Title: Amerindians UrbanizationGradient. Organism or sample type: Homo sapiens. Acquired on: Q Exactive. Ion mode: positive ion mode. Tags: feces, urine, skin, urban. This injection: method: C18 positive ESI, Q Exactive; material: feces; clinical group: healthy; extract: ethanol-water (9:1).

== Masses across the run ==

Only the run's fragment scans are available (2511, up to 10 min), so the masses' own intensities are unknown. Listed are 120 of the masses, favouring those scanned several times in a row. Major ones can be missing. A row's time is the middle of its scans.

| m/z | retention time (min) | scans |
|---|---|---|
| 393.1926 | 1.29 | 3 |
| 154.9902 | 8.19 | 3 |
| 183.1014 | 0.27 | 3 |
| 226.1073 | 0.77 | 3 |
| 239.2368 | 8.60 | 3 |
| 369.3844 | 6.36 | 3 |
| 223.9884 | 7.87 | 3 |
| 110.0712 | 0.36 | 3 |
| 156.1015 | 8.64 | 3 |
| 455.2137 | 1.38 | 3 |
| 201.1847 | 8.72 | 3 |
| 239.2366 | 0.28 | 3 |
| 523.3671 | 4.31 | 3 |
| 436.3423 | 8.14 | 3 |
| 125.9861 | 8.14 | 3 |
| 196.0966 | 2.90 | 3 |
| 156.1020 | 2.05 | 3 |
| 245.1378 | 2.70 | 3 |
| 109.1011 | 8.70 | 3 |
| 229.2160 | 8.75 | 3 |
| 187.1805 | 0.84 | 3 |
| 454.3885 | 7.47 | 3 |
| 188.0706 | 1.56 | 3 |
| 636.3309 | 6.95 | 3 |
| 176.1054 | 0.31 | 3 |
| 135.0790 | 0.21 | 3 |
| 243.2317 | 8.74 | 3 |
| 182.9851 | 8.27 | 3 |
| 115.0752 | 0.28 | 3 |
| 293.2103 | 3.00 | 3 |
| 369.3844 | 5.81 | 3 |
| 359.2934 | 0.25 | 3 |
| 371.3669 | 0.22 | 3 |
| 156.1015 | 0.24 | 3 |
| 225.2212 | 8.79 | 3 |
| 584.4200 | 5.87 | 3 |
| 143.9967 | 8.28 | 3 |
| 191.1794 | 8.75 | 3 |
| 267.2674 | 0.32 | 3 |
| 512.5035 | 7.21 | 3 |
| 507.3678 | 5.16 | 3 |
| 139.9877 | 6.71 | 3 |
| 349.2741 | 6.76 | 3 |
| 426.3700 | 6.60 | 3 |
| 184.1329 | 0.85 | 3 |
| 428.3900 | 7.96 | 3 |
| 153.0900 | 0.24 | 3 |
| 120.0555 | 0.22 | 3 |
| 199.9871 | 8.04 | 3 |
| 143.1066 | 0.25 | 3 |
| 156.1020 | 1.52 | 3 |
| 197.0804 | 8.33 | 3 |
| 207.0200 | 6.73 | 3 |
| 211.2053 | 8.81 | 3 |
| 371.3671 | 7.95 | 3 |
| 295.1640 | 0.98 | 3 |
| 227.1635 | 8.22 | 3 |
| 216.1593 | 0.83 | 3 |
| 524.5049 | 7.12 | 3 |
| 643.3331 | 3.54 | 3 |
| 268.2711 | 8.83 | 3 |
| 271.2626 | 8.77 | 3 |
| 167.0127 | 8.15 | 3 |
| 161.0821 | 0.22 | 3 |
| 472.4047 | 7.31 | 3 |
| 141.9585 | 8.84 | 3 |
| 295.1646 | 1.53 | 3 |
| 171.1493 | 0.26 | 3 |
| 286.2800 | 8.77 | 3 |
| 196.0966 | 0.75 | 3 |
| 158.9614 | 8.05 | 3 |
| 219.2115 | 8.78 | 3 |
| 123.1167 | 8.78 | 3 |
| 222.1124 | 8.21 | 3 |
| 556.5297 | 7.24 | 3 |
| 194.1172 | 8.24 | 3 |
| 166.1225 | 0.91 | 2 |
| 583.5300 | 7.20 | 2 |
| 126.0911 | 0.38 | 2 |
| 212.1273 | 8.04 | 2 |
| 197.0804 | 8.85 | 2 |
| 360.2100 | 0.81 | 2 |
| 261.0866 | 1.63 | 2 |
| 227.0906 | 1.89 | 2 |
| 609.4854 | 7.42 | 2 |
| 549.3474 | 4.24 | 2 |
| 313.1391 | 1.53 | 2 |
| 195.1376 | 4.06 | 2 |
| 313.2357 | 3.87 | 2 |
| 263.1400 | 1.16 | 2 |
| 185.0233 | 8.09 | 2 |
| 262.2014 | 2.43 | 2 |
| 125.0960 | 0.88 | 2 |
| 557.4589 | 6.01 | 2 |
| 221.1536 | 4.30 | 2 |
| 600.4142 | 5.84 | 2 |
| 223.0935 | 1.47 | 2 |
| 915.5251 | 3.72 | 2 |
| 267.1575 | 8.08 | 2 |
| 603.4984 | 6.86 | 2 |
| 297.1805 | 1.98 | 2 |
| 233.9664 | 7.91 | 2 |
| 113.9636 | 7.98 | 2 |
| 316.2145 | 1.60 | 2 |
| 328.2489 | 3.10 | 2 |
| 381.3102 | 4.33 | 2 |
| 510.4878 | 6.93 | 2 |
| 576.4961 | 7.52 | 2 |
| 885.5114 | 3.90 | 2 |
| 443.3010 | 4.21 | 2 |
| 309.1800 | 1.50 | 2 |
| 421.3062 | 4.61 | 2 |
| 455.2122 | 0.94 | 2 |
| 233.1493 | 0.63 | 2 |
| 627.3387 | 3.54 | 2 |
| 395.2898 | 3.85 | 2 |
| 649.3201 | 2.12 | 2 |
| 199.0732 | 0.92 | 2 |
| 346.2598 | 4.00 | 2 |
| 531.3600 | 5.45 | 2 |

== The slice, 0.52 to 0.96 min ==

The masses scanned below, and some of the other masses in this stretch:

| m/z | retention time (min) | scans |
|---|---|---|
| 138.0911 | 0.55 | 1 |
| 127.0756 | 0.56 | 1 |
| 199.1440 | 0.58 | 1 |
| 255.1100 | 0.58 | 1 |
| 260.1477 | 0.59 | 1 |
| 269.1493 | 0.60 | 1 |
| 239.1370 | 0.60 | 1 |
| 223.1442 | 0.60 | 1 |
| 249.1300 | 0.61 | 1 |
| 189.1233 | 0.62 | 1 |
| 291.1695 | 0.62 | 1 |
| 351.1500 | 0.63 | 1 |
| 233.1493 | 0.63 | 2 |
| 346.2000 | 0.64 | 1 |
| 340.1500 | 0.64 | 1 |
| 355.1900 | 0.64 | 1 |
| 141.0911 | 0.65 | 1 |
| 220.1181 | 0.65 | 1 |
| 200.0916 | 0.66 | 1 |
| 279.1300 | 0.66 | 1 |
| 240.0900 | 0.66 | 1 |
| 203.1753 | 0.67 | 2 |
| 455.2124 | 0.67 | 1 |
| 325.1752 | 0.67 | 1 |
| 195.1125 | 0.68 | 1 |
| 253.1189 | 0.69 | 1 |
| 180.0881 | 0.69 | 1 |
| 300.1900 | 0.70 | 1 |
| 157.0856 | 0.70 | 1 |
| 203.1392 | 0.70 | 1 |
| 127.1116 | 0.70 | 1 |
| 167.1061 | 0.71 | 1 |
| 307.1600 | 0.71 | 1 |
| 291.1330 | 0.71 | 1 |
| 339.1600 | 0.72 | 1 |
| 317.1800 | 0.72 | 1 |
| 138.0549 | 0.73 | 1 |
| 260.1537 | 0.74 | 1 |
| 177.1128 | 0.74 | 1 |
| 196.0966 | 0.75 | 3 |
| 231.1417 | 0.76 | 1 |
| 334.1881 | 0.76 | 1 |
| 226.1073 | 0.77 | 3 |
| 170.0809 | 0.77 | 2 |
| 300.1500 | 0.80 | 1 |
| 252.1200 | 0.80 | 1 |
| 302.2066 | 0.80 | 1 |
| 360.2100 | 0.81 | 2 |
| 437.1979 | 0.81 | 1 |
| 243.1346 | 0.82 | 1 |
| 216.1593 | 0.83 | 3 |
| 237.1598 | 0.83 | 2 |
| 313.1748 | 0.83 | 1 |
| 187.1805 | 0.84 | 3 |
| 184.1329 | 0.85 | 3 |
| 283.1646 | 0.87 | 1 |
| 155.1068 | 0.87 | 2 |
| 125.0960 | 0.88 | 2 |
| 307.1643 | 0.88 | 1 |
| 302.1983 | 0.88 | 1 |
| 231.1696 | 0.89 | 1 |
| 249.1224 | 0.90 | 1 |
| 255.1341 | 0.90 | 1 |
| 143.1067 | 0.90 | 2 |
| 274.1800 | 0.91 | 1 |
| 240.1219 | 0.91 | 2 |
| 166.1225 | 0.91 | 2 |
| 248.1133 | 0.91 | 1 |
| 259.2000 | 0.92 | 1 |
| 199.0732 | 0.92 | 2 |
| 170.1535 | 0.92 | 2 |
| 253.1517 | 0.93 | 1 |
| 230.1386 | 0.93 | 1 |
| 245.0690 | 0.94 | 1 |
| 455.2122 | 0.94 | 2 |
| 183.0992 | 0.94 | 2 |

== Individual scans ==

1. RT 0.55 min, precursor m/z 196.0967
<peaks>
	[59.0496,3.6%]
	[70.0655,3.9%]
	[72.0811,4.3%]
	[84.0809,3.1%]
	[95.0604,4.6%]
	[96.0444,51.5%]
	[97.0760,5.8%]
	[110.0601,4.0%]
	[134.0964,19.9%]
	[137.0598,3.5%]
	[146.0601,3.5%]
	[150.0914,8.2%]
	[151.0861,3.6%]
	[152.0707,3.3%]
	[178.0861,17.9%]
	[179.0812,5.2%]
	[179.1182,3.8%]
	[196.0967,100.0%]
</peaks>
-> Composition C10H14NO3+; not identified further.
Peak formulas, by exact mass: m/z 59.0496 C3H7O+; m/z 70.0655 C4H8N+; m/z 72.0811 C4H10N+; m/z 84.0809 C5H10N+; m/z 96.0444 C5H6NO+; m/z 110.0601 C6H8NO+ loss of C4H6O2; m/z 134.0964 C9H12N+ loss of CH2O3; m/z 137.0598 C8H9O2+ loss of C2H5NO; m/z 146.0601 C9H8NO+; m/z 150.0914 C9H12NO+ loss of CH2O2; m/z 152.0707 C8H10NO2+ loss of C2H4O; m/z 178.0861 C10H12NO2+ loss of H2O; m/z 196.0967 C10H14NO3+ precursor

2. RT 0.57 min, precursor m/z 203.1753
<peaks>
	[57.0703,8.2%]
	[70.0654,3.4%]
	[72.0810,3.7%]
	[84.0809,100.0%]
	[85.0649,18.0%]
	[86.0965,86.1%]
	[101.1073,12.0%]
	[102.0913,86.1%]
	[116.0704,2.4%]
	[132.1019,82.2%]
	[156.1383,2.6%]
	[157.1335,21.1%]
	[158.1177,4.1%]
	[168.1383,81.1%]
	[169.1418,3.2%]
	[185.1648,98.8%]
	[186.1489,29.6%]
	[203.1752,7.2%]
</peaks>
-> Composition C10H23N2O2+; not identified further.
Peak formulas, by exact mass: m/z 57.0703 C4H9+; m/z 84.0809 C5H10N+; m/z 85.0649 C5H9O+; m/z 86.0965 C5H12N+; m/z 101.1073 C5H13N2+; m/z 102.0913 C5H12NO+; m/z 132.1019 C6H14NO2+ loss of C4H9N; m/z 157.1335 C8H17N2O+ loss of C2H6O; m/z 158.1177 C8H16NO2+ loss of C2H7N; m/z 168.1383 C10H18NO+ loss of H2O + NH3; m/z 185.1648 C10H21N2O+ loss of H2O; m/z 186.1489 C10H20NO2+ loss of NH3; m/z 203.1752 C10H23N2O2+ precursor

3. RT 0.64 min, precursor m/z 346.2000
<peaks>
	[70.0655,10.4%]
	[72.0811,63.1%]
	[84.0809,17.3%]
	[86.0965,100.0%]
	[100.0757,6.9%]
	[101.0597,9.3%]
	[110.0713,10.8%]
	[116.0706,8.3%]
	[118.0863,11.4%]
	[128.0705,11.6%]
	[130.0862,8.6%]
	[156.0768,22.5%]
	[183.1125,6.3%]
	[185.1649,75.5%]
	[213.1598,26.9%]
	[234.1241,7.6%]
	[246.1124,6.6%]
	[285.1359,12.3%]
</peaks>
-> Tentatively Leu-Val-Asp, CC(C)CC(N)C(=O)NC(C(=O)NC(CC(=O)O)C(=O)O)C(C)C or a related isomer (C15H27N3O6, [M+H]+).
Peak formulas, by exact mass: m/z 70.0655 C4H8N+; m/z 72.0811 C4H10N+; m/z 84.0809 C5H10N+; m/z 86.0965 C5H12N+; m/z 100.0757 C5H10NO+; m/z 101.0597 C5H9O2+; m/z 110.0713 C5H8N3+; m/z 116.0706 C5H10NO2+; m/z 118.0863 C5H12NO2+; m/z 128.0705 C6H10NO2+; m/z 130.0862 C6H12NO2+; m/z 156.0768 C6H10N3O2+; m/z 183.1125 C9H15N2O2+; m/z 185.1649 C10H21N2O+; m/z 213.1598 C11H21N2O2+; m/z 234.1241 C12H16N3O2+; m/z 246.1124 C14H16NO3+

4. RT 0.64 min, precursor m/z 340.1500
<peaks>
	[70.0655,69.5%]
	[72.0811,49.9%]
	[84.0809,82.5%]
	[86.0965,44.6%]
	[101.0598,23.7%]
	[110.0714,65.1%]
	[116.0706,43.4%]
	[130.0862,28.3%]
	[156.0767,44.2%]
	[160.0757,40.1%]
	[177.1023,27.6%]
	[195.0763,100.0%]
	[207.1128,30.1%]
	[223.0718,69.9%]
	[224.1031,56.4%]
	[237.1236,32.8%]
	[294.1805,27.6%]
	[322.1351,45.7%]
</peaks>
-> Ion C13H23N3NaO6+, likely [M+Na]+ of C13H23N3O6; structure open. Another ion of the same compound would help confirm this.
Peak formulas, by exact mass: m/z 70.0655 C4H8N+; m/z 72.0811 C4H10N+; m/z 84.0809 C5H10N+; m/z 86.0965 C5H12N+; m/z 101.0598 C5H9O2+; m/z 110.0714 C5H8N3+; m/z 116.0706 C5H10NO2+; m/z 130.0862 C6H12NO2+; m/z 156.0767 C6H10N3O2+; m/z 160.0757 C10H10NO+; m/z 177.1023 C10H13N2O+; m/z 195.0763 C9H11N2O3+; m/z 207.1128 C11H15N2O2+; m/z 223.0718 C10H11N2O4+; m/z 224.1031 C10H14N3O3+; m/z 237.1236 C12H17N2O3+; m/z 322.1351 C13H21N3NaO5+ loss of H2O

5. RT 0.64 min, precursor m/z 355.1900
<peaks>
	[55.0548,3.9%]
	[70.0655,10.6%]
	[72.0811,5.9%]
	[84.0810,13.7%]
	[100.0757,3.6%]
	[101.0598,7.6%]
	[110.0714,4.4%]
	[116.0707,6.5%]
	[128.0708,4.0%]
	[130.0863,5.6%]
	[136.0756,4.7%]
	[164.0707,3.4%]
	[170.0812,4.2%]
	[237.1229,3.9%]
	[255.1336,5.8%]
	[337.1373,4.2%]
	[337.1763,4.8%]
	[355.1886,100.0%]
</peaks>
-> Low-mass fragments fit 116.0707 C5H10NO2+, 84.0810 C5H10N+, 72.0811 C4H10N+, 70.0655 C4H8N+, 55.0548 C4H7+. Ranked ion formulas (unconfirmed): C14H31N2O6S+, score 0.10. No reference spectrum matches.

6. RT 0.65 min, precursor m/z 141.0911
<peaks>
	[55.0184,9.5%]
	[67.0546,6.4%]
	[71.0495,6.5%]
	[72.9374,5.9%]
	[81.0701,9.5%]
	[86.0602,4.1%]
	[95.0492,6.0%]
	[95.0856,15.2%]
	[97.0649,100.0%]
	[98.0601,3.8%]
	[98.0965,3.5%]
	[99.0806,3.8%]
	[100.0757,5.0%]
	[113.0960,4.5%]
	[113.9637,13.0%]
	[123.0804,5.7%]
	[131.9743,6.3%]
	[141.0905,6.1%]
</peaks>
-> Composition C8H13O2+; not identified further.
Peak formulas, by exact mass: m/z 55.0184 C3H3O+ loss of C5H10O; m/z 67.0546 C5H7+ loss of C3H6O2; m/z 71.0495 C4H7O+ loss of C4H6O; m/z 81.0701 C6H9+ loss of C2H4O2; m/z 95.0492 C6H7O+ loss of C2H6O; m/z 95.0856 C7H11+ loss of CH2O2; m/z 97.0649 C6H9O+ loss of C2H4O; m/z 113.0960 C7H13O+ loss of CO; m/z 123.0804 C8H11O+ loss of H2O; m/z 141.0905 C8H13O2+ precursor
Candidates for C8H12O2 [M+H]+, with the chance of each: ethenyl hex-2-enoate, C=COC(=O)C=CCCC: 23%; 6-ethenoxyhex-1-en-3-one, C=COCCCC(=O)C=C: 7%; CCCC=CC(=O)CC=O (in silico): 5%; 5-oxooct-6-enal, CC=CC(=O)CCCC=O: 4%; ethenyl 4-methylpent-2-enoate, C=COC(=O)C=CC(C)C: 4%; not listed: 57%

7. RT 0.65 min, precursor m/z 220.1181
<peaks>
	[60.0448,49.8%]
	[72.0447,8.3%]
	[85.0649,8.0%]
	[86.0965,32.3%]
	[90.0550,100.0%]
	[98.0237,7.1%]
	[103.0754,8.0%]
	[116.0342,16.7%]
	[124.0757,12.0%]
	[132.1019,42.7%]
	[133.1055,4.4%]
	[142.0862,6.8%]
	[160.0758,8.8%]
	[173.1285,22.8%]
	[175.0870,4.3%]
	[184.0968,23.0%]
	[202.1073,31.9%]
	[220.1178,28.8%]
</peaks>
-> C9H17NO5, [M+H]+: pantothenic acid or an isomer (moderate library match). CC(C)(CO)C(O)C(=O)NCCC(=O)O.
Peak formulas, by exact mass: m/z 72.0447 C3H6NO+; m/z 85.0649 C5H9O+; m/z 86.0965 C5H12N+; m/z 90.0550 C3H8NO2+; m/z 98.0237 C4H4NO2+; m/z 103.0754 C5H11O2+; m/z 116.0342 C4H6NO3+; m/z 124.0757 C7H10NO+; m/z 142.0862 C7H12NO2+ loss of C2H6O3; m/z 184.0968 C9H14NO3+ loss of 2 H2O; m/z 202.1073 C9H16NO4+ loss of H2O; m/z 220.1178 C9H18NO5+ precursor

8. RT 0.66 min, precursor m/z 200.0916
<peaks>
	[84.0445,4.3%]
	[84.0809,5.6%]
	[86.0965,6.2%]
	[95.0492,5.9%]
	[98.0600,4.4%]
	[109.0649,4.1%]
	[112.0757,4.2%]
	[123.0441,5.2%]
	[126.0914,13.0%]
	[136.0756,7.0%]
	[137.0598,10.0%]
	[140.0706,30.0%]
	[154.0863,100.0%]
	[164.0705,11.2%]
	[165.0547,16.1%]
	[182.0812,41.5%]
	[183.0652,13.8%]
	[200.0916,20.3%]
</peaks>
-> Tentative composition C9H14NO4+.
Peak formulas, by exact mass: m/z 84.0445 C4H6NO+; m/z 84.0809 C5H10N+; m/z 86.0965 C5H12N+; m/z 95.0492 C6H7O+; m/z 98.0600 C5H8NO+; m/z 109.0649 C7H9O+ loss of C2H5NO3; m/z 112.0757 C6H10NO+ loss of C3H4O3; m/z 123.0441 C7H7O2+ loss of C2H7NO2; m/z 126.0914 C7H12NO+ loss of C2H2O3; m/z 136.0756 C8H10NO+ loss of CH2O2 + H2O; m/z 137.0598 C8H9O2+ loss of CH5NO2; m/z 140.0706 C7H10NO2+ loss of C2H4O2; m/z 154.0863 C8H12NO2+ loss of CH2O2; m/z 164.0705 C9H10NO2+ loss of 2 H2O; m/z 165.0547 C9H9O3+ loss of H2O + NH3; m/z 182.0812 C9H12NO3+ loss of H2O; m/z 183.0652 C9H11O4+ loss of NH3; m/z 200.0916 C9H14NO4+ precursor

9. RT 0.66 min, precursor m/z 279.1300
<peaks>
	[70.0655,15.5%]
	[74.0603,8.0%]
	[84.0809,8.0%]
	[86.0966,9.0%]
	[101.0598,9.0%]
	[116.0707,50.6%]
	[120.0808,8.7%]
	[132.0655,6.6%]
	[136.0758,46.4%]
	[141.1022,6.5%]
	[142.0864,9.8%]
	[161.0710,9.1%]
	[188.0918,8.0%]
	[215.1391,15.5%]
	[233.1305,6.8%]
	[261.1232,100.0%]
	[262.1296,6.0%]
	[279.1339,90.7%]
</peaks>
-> Low-mass fragments fit 132.0655 C5H10NO3+, 120.0808 C8H10N+, 116.0707 C5H10NO2+, 86.0966 C5H12N+, 84.0809 C5H10N+, 74.0603 C3H8NO+, 70.0655 C4H8N+. No confident formula. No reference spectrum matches.

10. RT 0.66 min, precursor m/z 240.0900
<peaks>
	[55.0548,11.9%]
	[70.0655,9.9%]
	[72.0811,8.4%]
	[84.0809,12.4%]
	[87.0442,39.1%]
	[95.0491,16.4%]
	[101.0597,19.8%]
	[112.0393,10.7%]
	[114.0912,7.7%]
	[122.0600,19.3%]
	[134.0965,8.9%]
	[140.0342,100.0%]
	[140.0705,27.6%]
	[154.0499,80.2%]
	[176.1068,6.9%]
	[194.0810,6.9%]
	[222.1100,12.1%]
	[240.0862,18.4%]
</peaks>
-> Low-mass fragments fit 134.0965 C9H12N+, 87.0442 C4H7O2+, 84.0809 C5H10N+, 72.0811 C4H10N+, 70.0655 C4H8N+, 55.0548 C4H7+. No confident formula. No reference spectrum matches.

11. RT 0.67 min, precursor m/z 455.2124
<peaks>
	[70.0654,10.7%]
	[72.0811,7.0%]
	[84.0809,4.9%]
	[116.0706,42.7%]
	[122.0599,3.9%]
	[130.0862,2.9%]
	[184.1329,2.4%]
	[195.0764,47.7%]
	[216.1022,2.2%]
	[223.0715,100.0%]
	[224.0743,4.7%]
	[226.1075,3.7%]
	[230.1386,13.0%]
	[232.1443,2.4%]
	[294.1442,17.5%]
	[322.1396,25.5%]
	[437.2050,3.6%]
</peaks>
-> Tentative composition C20H31N4O8+. Another ion of the same compound would help confirm this.
Peak formulas, by exact mass: m/z 70.0654 C4H8N+; m/z 72.0811 C4H10N+; m/z 84.0809 C5H10N+; m/z 116.0706 C5H10NO2+; m/z 195.0764 C9H11N2O3+; m/z 223.0715 C10H11N2O4+; m/z 230.1386 C11H20NO4+; m/z 294.1442 C14H20N3O4+; m/z 322.1396 C15H20N3O5+

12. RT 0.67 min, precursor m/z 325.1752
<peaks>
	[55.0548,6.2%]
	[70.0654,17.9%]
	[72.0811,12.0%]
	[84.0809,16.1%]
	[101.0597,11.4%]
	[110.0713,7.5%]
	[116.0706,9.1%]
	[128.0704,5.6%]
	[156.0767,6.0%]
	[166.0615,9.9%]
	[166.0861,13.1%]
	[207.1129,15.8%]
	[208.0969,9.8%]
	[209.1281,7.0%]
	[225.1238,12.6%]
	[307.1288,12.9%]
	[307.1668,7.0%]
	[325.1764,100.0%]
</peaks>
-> Ion C16H25N2O5+, likely [M+H]+ of C16H24N2O5; structure open.
Peak formulas, by exact mass: m/z 55.0548 C4H7+; m/z 70.0654 C4H8N+; m/z 72.0811 C4H10N+; m/z 84.0809 C5H10N+; m/z 101.0597 C5H9O2+; m/z 116.0706 C5H10NO2+; m/z 128.0704 C6H10NO2+; m/z 166.0615 C9H10O3+•; m/z 166.0861 C9H12NO2+; m/z 207.1129 C11H15N2O2+; m/z 208.0969 C11H14NO3+; m/z 209.1281 C11H17N2O2+; m/z 225.1238 C11H17N2O3+; m/z 307.1668 C16H23N2O4+ loss of H2O; m/z 325.1764 C16H25N2O5+ precursor

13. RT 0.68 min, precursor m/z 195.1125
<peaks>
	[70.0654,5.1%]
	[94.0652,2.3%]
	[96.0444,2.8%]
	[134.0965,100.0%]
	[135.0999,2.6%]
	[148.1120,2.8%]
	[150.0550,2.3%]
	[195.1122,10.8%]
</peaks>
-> Composition C10H15N2O2+; not identified further.
Peak formulas, by exact mass: m/z 70.0654 C4H8N+; m/z 134.0965 C9H12N+ loss of CH3NO2; m/z 195.1122 C10H15N2O2+ precursor

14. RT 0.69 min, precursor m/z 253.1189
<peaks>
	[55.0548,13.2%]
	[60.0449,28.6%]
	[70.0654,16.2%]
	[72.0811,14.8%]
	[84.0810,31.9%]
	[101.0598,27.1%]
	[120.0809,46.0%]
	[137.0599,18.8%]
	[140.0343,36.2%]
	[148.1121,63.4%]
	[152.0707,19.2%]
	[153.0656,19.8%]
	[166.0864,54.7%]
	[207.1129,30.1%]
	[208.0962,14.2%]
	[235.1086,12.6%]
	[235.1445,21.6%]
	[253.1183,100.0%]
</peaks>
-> Tentatively Ser-phe, NC(CO)C(=O)NC(Cc1ccccc1)C(=O)O or a related isomer (C12H16N2O4, [M+H]+).
Peak formulas, by exact mass: m/z 55.0548 C4H7+; m/z 60.0449 C2H6NO+; m/z 70.0654 C4H8N+; m/z 72.0811 C4H10N+; m/z 84.0810 C5H10N+; m/z 101.0598 C5H9O2+; m/z 120.0809 C8H10N+; m/z 137.0599 C8H9O2+; m/z 140.0343 C6H6NO3+; m/z 148.1121 C10H14N+; m/z 152.0707 C8H10NO2+; m/z 153.0656 C7H9N2O2+; m/z 166.0864 C9H12NO2+ loss of C3H5NO2; m/z 207.1129 C11H15N2O2+ loss of CH2O2; m/z 208.0962 C11H14NO3+ loss of CH3NO; m/z 235.1086 C12H15N2O3+ loss of H2O; m/z 253.1183 C12H17N2O4+ precursor

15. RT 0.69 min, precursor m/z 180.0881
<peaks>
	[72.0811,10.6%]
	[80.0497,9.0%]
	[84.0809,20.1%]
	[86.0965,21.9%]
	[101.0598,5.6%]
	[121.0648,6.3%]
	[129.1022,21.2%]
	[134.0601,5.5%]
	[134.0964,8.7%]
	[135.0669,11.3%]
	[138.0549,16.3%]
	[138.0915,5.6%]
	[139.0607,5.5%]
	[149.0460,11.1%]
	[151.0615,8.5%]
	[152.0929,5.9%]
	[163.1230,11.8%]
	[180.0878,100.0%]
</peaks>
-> Composition C7H10N5O+; not identified further. A better scan would help confirm this.
Peak formulas, by exact mass: m/z 80.0497 C5H6N+; m/z 84.0809 C5H10N+ loss of C2N4O; m/z 121.0648 C6H7N3+•; m/z 135.0669 C6H7N4+ loss of CH3NO; m/z 138.0549 C5H6N4O+•; m/z 149.0460 C6H5N4O+ loss of CH5N; m/z 151.0615 C6H7N4O+ loss of CH3N; m/z 152.0929 C6H10N5+ loss of CO; m/z 180.0878 C7H10N5O+ precursor
Candidates for C7H9N5O [M+H]+, with the chance of each: N2-Ethyl-guanine, CCNc1nc2nc[nH]c2c(=O)[nH]1: 7%; CN(C)c1nc2nc[nH]c2c(=O)[nH]1: 3%; not listed: 90%

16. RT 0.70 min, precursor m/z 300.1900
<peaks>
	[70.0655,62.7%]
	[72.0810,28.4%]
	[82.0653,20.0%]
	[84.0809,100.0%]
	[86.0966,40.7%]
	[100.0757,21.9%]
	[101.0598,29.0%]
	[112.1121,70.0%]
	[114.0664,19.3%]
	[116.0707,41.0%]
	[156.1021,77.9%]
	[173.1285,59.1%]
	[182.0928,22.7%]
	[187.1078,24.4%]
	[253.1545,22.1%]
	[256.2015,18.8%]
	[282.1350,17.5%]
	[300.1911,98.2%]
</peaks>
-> Precursor loses CO2 to 256.2015. Low-mass fragments fit 116.0707 C5H10NO2+, 112.1121 C7H14N+, 86.0966 C5H12N+, 84.0809 C5H10N+, 82.0653 C5H8N+, 72.0810 C4H10N+, 70.0655 C4H8N+. No confident formula. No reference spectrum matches.

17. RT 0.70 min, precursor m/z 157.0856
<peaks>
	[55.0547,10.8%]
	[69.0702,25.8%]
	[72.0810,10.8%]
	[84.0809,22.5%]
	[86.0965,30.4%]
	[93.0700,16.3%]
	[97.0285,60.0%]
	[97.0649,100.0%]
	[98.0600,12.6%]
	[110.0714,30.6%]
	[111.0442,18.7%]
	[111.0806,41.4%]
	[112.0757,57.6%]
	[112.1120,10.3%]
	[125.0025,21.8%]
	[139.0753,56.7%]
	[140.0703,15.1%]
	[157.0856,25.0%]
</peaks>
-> Precursor loses H2O to 139.0753, CH2O2 to 111.0806, C2H6O to 111.0442, C2H4O2 to 97.0649. Low-mass fragments fit 93.0700 C7H9+, 84.0809 C5H10N+, 69.0702 C5H9+, 55.0547 C4H7+. No confident formula. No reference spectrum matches.

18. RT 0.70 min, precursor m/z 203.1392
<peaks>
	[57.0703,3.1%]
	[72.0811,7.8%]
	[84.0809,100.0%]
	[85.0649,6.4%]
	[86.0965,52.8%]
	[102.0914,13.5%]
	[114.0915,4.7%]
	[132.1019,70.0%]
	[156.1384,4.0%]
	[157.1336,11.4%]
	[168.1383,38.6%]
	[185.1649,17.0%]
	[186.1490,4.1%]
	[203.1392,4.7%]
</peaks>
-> Ion C9H19N2O3+, likely [M+H]+ of C9H18N2O3; structure open.
Peak formulas, by exact mass: m/z 72.0811 C4H10N+; m/z 84.0809 C5H10N+; m/z 85.0649 C5H9O+; m/z 86.0965 C5H12N+; m/z 102.0914 C5H12NO+; m/z 114.0915 C6H12NO+ loss of C3H7NO2; m/z 132.1019 C6H14NO2+ loss of C3H5NO; m/z 157.1336 C8H17N2O+ loss of CH2O2; m/z 203.1392 C9H19N2O3+ precursor

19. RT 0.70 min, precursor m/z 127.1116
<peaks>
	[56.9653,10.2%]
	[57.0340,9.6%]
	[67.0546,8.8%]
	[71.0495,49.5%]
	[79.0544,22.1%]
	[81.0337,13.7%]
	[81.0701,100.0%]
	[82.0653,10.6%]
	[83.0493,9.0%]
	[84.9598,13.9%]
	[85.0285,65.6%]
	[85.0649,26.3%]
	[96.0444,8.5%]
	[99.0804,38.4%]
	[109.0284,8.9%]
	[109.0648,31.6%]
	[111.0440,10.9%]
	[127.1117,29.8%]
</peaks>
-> Ion C8H15O+, likely [M+H]+ of C8H14O; structure open.
Peak formulas, by exact mass: m/z 57.0340 C3H5O+ loss of C5H10; m/z 67.0546 C5H7+ loss of C3H8O; m/z 71.0495 C4H7O+ loss of C4H8; m/z 79.0544 C6H7+; m/z 81.0701 C6H9+ loss of C2H6O; m/z 83.0493 C5H7O+ loss of C3H8; m/z 85.0649 C5H9O+ loss of C3H6; m/z 99.0804 C6H11O+ loss of C2H4; m/z 127.1117 C8H15O+ precursor
Candidates for C8H14O [M+H]+, with the chance of each: Oct-1-en-3-one, C=CC(=O)CCCCC: 13%; 3-ethenylhex-1-en-3-ol, C=CC(O)(C=C)CCC: 5%; octa-1,5-dien-4-ol, C=CCC(O)C=CCC: 4%; 4-methylhepta-1,6-dien-4-ol, C=CCC(C)(O)CC=C: 4%; not listed: 74%

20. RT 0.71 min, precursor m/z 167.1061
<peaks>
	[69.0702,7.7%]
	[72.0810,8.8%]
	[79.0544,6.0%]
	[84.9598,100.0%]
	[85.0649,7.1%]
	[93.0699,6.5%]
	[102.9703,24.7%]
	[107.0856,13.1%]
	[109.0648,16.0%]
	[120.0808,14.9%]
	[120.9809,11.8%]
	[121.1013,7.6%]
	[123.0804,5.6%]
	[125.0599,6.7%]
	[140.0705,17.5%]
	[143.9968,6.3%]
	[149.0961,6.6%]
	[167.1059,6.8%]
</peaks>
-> Precursor loses C2H4O2 to 107.0856. Low-mass fragments fit 120.0808 C8H10N+, 107.0856 C8H11+, 93.0699 C7H9+, 79.0544 C6H7+, 72.0810 C4H10N+, 69.0702 C5H9+. No confident formula. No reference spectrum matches.

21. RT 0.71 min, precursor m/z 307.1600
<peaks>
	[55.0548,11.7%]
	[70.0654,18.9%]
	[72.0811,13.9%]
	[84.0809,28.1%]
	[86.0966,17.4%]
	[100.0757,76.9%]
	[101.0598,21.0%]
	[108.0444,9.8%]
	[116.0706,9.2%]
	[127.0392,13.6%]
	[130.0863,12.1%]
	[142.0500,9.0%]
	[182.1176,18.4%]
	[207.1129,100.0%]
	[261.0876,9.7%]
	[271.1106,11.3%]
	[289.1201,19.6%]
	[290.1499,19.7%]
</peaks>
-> Low-mass fragments fit 142.0500 C6H8NO3+, 116.0706 C5H10NO2+, 86.0966 C5H12N+, 84.0809 C5H10N+, 72.0811 C4H10N+, 70.0654 C4H8N+, 55.0548 C4H7+. No confident formula. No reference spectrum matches.

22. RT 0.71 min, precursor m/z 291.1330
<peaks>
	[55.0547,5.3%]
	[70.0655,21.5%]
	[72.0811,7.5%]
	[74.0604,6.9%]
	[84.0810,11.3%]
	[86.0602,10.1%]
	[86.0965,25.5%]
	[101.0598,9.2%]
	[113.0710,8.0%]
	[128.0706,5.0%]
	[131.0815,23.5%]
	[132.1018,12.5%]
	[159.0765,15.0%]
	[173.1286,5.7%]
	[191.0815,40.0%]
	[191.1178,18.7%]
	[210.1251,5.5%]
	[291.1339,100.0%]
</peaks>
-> Tentative composition C15H19N2O4+.
Peak formulas, by exact mass: m/z 55.0547 C4H7+; m/z 70.0655 C4H8N+; m/z 72.0811 C4H10N+; m/z 74.0604 C3H8NO+; m/z 84.0810 C5H10N+; m/z 86.0602 C4H8NO+; m/z 86.0965 C5H12N+; m/z 101.0598 C5H9O2+; m/z 113.0710 C5H9N2O+; m/z 128.0706 C6H10NO2+; m/z 131.0815 C5H11N2O2+; m/z 132.1018 C6H14NO2+; m/z 159.0765 C6H11N2O3+; m/z 191.0815 C10H11N2O2+; m/z 191.1178 C11H15N2O+; m/z 210.1251 C12H18O3+•; m/z 291.1339 C15H19N2O4+ precursor

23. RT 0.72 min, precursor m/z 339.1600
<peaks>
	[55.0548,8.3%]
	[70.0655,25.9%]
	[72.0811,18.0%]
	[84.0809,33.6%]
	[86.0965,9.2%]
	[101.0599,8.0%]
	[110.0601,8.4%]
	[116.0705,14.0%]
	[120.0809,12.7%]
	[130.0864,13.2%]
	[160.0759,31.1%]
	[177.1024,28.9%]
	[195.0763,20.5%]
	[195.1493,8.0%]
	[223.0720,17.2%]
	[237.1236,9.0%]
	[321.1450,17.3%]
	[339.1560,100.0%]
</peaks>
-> Low-mass fragments fit 120.0809 C8H10N+, 116.0705 C5H10NO2+, 86.0965 C5H12N+, 84.0809 C5H10N+, 72.0811 C4H10N+, 70.0655 C4H8N+, 55.0548 C4H7+. No confident formula. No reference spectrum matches.

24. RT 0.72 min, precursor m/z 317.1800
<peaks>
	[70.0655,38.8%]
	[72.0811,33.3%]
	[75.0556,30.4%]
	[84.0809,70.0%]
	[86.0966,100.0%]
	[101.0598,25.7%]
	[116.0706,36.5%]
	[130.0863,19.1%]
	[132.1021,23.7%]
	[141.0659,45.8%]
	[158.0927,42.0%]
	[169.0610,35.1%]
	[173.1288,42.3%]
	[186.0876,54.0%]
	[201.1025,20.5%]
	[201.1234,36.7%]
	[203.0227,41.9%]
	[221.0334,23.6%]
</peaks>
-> Ion C13H25N4O5+, likely [M+H]+ of C13H24N4O5; structure open.
Peak formulas, by exact mass: m/z 70.0655 C4H8N+; m/z 72.0811 C4H10N+; m/z 75.0556 C2H7N2O+; m/z 84.0809 C5H10N+; m/z 86.0966 C5H12N+; m/z 101.0598 C5H9O2+; m/z 116.0706 C5H10NO2+; m/z 130.0863 C6H12NO2+; m/z 132.1021 C6H14NO2+; m/z 141.0659 C6H9N2O2+; m/z 158.0927 C6H12N3O2+; m/z 169.0610 C7H9N2O3+; m/z 173.1288 C8H17N2O2+; m/z 186.0876 C7H12N3O3+; m/z 201.1025 C12H13N2O+; m/z 201.1234 C9H17N2O3+

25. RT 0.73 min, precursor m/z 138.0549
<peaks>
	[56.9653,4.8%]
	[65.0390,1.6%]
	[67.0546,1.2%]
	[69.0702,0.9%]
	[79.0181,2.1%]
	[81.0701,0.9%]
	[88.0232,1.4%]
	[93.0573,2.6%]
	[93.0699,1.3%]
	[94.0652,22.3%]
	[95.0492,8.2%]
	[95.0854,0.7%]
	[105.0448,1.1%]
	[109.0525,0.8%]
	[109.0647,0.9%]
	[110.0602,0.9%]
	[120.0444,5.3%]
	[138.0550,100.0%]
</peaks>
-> Level 3: C7H7NO2 | [M+H]+ | 4-aminobenzoic acid or isomer | Nc1ccc(C(=O)O)cc1.
Peak formulas, by exact mass: m/z 65.0390 C5H5+ loss of C2H3NO2; m/z 93.0573 C6H7N+•; m/z 94.0652 C6H8N+ loss of CO2; m/z 95.0492 C6H7O+ loss of HNCO; m/z 120.0444 C7H6NO+ loss of H2O; m/z 138.0550 C7H8NO2+ precursor

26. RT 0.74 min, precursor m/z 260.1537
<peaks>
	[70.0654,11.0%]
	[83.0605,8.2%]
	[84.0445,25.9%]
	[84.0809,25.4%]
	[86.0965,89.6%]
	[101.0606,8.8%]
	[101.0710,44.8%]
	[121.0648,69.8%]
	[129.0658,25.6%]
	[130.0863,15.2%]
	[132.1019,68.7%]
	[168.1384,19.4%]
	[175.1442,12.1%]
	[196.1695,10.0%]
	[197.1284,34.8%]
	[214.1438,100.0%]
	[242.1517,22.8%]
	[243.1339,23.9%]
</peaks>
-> Low-mass fragments fit 101.0710 C4H9N2O+, 86.0965 C5H12N+, 84.0809 C5H10N+, 84.0445 C4H6NO+, 83.0605 C4H7N2+, 70.0654 C4H8N+. No confident formula. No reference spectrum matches.

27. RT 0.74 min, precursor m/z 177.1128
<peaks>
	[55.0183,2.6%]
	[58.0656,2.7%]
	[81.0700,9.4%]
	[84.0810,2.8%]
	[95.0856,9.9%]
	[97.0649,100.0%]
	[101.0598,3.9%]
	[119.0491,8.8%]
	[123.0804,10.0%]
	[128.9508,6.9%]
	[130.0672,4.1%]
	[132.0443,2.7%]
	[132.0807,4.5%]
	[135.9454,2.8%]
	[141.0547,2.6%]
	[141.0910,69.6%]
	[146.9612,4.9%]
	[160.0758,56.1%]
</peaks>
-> Ion C8H17O4+, likely [M+H]+ of C8H16O4; structure open.
Peak formulas, by exact mass: m/z 81.0700 C6H9+; m/z 95.0856 C7H11+; m/z 97.0649 C6H9O+; m/z 123.0804 C8H11O+ loss of 3 H2O; m/z 141.0910 C8H13O2+ loss of 2 H2O
Candidates for C8H16O4 [M+H]+, with the chance of each: CC(O)C1(O)CCC(O)OC1C (in silico): 18%; 2,3-Dihydropyrenophorolic acid, CC(O)CCC(O)CCC(=O)O: 4%; not listed: 78%

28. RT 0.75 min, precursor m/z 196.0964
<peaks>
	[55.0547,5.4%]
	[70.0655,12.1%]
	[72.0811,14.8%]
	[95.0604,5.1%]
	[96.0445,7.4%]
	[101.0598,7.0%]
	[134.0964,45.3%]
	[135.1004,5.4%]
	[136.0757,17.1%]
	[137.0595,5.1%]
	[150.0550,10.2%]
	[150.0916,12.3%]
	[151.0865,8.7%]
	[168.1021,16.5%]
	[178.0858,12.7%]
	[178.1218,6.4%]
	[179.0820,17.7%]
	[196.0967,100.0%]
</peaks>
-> Ion C10H14NO3+, likely [M+H]+ of C10H13NO3; structure open.
Peak formulas, by exact mass: m/z 55.0547 C4H7+; m/z 70.0655 C4H8N+; m/z 72.0811 C4H10N+; m/z 96.0445 C5H6NO+; m/z 101.0598 C5H9O2+ loss of C5H5NO; m/z 134.0964 C9H12N+ loss of CH2O3; m/z 136.0757 C8H10NO+ loss of C2H4O2; m/z 137.0595 C8H9O2+ loss of C2H5NO; m/z 150.0550 C8H8NO2+ loss of C2H6O; m/z 150.0916 C9H12NO+ loss of CH2O2; m/z 168.1021 C9H14NO2+ loss of CO; m/z 178.0858 C10H12NO2+ loss of H2O; m/z 196.0967 C10H14NO3+ precursor

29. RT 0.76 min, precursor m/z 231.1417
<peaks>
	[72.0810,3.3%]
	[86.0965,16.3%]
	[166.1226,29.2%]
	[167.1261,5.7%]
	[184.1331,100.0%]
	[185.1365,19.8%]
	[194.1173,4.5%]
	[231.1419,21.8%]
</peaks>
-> Ion C11H20NO4+, likely [M+H]+ of C11H19NO4; structure open. What was isolated is the M+1 isotope of that ion.

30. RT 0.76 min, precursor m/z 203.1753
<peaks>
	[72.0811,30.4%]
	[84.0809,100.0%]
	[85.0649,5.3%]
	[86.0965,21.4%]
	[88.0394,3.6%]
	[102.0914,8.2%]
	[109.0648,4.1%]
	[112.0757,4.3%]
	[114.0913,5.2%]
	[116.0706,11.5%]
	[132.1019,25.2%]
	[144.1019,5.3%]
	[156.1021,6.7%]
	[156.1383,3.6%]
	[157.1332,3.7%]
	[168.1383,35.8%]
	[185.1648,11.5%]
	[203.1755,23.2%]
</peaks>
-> Composition C10H23N2O2+; not identified further.
Peak formulas, by exact mass: m/z 72.0811 C4H10N+; m/z 84.0809 C5H10N+; m/z 85.0649 C5H9O+; m/z 86.0965 C5H12N+; m/z 102.0914 C5H12NO+; m/z 109.0648 C7H9O+; m/z 114.0913 C6H12NO+ loss of C4H11NO; m/z 116.0706 C5H10NO2+ loss of C5H13N; m/z 132.1019 C6H14NO2+ loss of C4H9N; m/z 144.1019 C7H14NO2+ loss of C3H9N; m/z 168.1383 C10H18NO+ loss of H2O + NH3; m/z 185.1648 C10H21N2O+ loss of H2O; m/z 203.1755 C10H23N2O2+ precursor

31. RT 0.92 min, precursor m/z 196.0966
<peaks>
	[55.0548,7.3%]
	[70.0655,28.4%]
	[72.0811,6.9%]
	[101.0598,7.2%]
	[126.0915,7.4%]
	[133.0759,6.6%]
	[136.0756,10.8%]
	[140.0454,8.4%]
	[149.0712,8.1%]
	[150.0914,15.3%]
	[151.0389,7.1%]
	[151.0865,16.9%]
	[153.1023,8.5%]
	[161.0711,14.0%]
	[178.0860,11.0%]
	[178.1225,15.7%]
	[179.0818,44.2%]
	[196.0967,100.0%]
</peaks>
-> Ion C10H14NO3+, likely [M+H]+ of C10H13NO3; structure open.
Peak formulas, by exact mass: m/z 55.0548 C4H7+; m/z 70.0655 C4H8N+; m/z 72.0811 C4H10N+; m/z 101.0598 C5H9O2+ loss of C5H5NO; m/z 126.0915 C7H12NO+ loss of C3H2O2; m/z 136.0756 C8H10NO+ loss of C2H4O2; m/z 150.0914 C9H12NO+ loss of CH2O2; m/z 151.0389 C8H7O3+ loss of C2H7N; m/z 178.0860 C10H12NO2+ loss of H2O; m/z 196.0967 C10H14NO3+ precursor

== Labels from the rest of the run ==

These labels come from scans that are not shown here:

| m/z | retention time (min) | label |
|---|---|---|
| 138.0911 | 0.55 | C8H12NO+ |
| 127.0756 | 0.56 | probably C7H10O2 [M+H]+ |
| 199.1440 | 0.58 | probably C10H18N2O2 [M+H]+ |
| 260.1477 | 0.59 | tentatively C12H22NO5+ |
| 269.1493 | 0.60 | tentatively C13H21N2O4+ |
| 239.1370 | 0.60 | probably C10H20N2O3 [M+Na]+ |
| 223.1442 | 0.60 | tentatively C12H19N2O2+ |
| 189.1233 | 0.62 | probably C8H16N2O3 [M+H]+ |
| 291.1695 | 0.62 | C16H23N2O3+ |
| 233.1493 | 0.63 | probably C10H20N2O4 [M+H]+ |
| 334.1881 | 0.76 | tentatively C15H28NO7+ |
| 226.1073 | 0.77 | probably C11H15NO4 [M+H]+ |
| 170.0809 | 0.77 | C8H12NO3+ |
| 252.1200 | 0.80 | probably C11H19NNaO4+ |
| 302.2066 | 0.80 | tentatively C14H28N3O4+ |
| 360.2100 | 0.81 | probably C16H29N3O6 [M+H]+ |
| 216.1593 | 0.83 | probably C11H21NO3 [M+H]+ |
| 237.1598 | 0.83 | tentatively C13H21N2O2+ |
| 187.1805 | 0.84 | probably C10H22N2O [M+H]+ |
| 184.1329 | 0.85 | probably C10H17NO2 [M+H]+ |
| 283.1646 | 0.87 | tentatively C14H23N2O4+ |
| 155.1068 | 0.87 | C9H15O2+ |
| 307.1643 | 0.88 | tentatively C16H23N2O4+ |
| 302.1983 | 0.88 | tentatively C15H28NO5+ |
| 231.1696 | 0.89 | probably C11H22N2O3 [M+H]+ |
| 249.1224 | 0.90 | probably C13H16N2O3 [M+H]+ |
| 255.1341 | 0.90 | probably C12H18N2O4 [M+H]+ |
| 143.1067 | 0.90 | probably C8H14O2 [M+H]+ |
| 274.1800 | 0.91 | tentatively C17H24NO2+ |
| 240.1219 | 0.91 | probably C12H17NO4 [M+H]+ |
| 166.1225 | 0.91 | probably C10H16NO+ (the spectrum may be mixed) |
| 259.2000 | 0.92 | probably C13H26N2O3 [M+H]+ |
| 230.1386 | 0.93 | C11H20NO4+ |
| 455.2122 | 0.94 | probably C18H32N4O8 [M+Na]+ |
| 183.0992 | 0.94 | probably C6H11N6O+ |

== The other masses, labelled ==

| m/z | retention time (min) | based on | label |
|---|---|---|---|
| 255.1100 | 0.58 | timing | probably [M+K]+ of the molecule that gives 239.1370 (C10H20N2O3) |
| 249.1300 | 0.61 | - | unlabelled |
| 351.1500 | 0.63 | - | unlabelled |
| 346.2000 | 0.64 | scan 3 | tentatively Leu-Val-Asp or an isomer, C15H27N3O6 [M+H]+ |
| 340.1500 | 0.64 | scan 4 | probably C13H23N3O6 [M+Na]+ |
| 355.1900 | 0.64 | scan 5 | unlabelled |
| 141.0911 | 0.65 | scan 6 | C8H13O2+ |
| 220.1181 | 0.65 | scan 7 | tentatively pantothenic acid or an isomer, C9H17NO5 [M+H]+ |
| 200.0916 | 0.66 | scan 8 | tentatively C9H14NO4+ |
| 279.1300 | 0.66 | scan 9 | unlabelled |
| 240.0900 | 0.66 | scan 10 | unlabelled |
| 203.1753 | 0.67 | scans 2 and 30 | C10H23N2O2+ |
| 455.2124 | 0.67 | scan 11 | tentatively C20H31N4O8+ |
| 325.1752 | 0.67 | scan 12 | probably C16H24N2O5 [M+H]+ |
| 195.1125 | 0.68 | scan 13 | C10H15N2O2+ |
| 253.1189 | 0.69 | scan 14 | tentatively Ser-phe or an isomer, C12H16N2O4 [M+H]+ |
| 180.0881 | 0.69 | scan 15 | probably C7H10N5O+ |
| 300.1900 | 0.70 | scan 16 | unlabelled |
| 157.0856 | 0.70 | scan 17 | unlabelled |
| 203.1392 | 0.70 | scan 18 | probably C9H18N2O3 [M+H]+ |
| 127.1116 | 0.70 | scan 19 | probably C8H14O [M+H]+ |
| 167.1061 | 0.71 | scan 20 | unlabelled |
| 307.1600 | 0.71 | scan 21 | unlabelled |
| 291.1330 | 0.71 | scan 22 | tentatively C15H19N2O4+ |
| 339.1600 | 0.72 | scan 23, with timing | probably [M+Na]+ of the molecule that gives 317.1800 (C13H24N4O5) |
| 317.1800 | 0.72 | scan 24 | probably C13H24N4O5 [M+H]+ |
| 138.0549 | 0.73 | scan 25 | tentatively 4-aminobenzoic acid or an isomer, C7H7NO2 [M+H]+ |
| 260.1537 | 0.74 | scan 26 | unlabelled |
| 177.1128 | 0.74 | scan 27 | probably C8H16O4 [M+H]+ |
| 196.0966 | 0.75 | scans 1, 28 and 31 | probably C10H13NO3 [M+H]+ |
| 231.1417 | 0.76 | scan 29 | perhaps an isotope peak of C11H20NO4+ |
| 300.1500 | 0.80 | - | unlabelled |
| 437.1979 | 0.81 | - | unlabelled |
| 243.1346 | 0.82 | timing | probably [M+NH4]+ of the molecule that gives 226.1073 (C11H15NO4) |
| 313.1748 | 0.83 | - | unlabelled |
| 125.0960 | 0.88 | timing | probably [M+H-H2O]+ of the molecule that gives 143.1067 (C8H14O2) |
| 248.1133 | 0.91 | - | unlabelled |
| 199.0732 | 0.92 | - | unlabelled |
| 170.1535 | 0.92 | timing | probably [M+H-NH3]+ of the molecule that gives 187.1805 (C10H22N2O) |
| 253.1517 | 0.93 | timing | probably [M+Na]+ of the molecule that gives 231.1696 (C11H22N2O3) |
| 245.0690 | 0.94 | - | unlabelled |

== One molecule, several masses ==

- At 0.60 min, 2 masses probably come from one molecule, C10H20N2O3: 239.1370 [M+Na]+ and 255.1100 [M+K]+.
- At 0.72 min, 2 masses probably come from one molecule, C13H24N4O5: 317.1800 [M+H]+ and 339.1600 [M+Na]+.
- At 0.77 min, 2 masses probably come from one molecule, C11H15NO4: 226.1073 [M+H]+ and 243.1346 [M+NH4]+.
- At 0.84 min, 2 masses probably come from one molecule, C10H22N2O: 187.1805 [M+H]+ and 170.1535 [M+H-NH3]+.
- At 0.89 min, 2 masses probably come from one molecule, C11H22N2O3: 231.1696 [M+H]+ and 253.1517 [M+Na]+.
- At 0.90 min, 2 masses probably come from one molecule, C8H14O2: 143.1067 [M+H]+ and 125.0960 [M+H-H2O]+.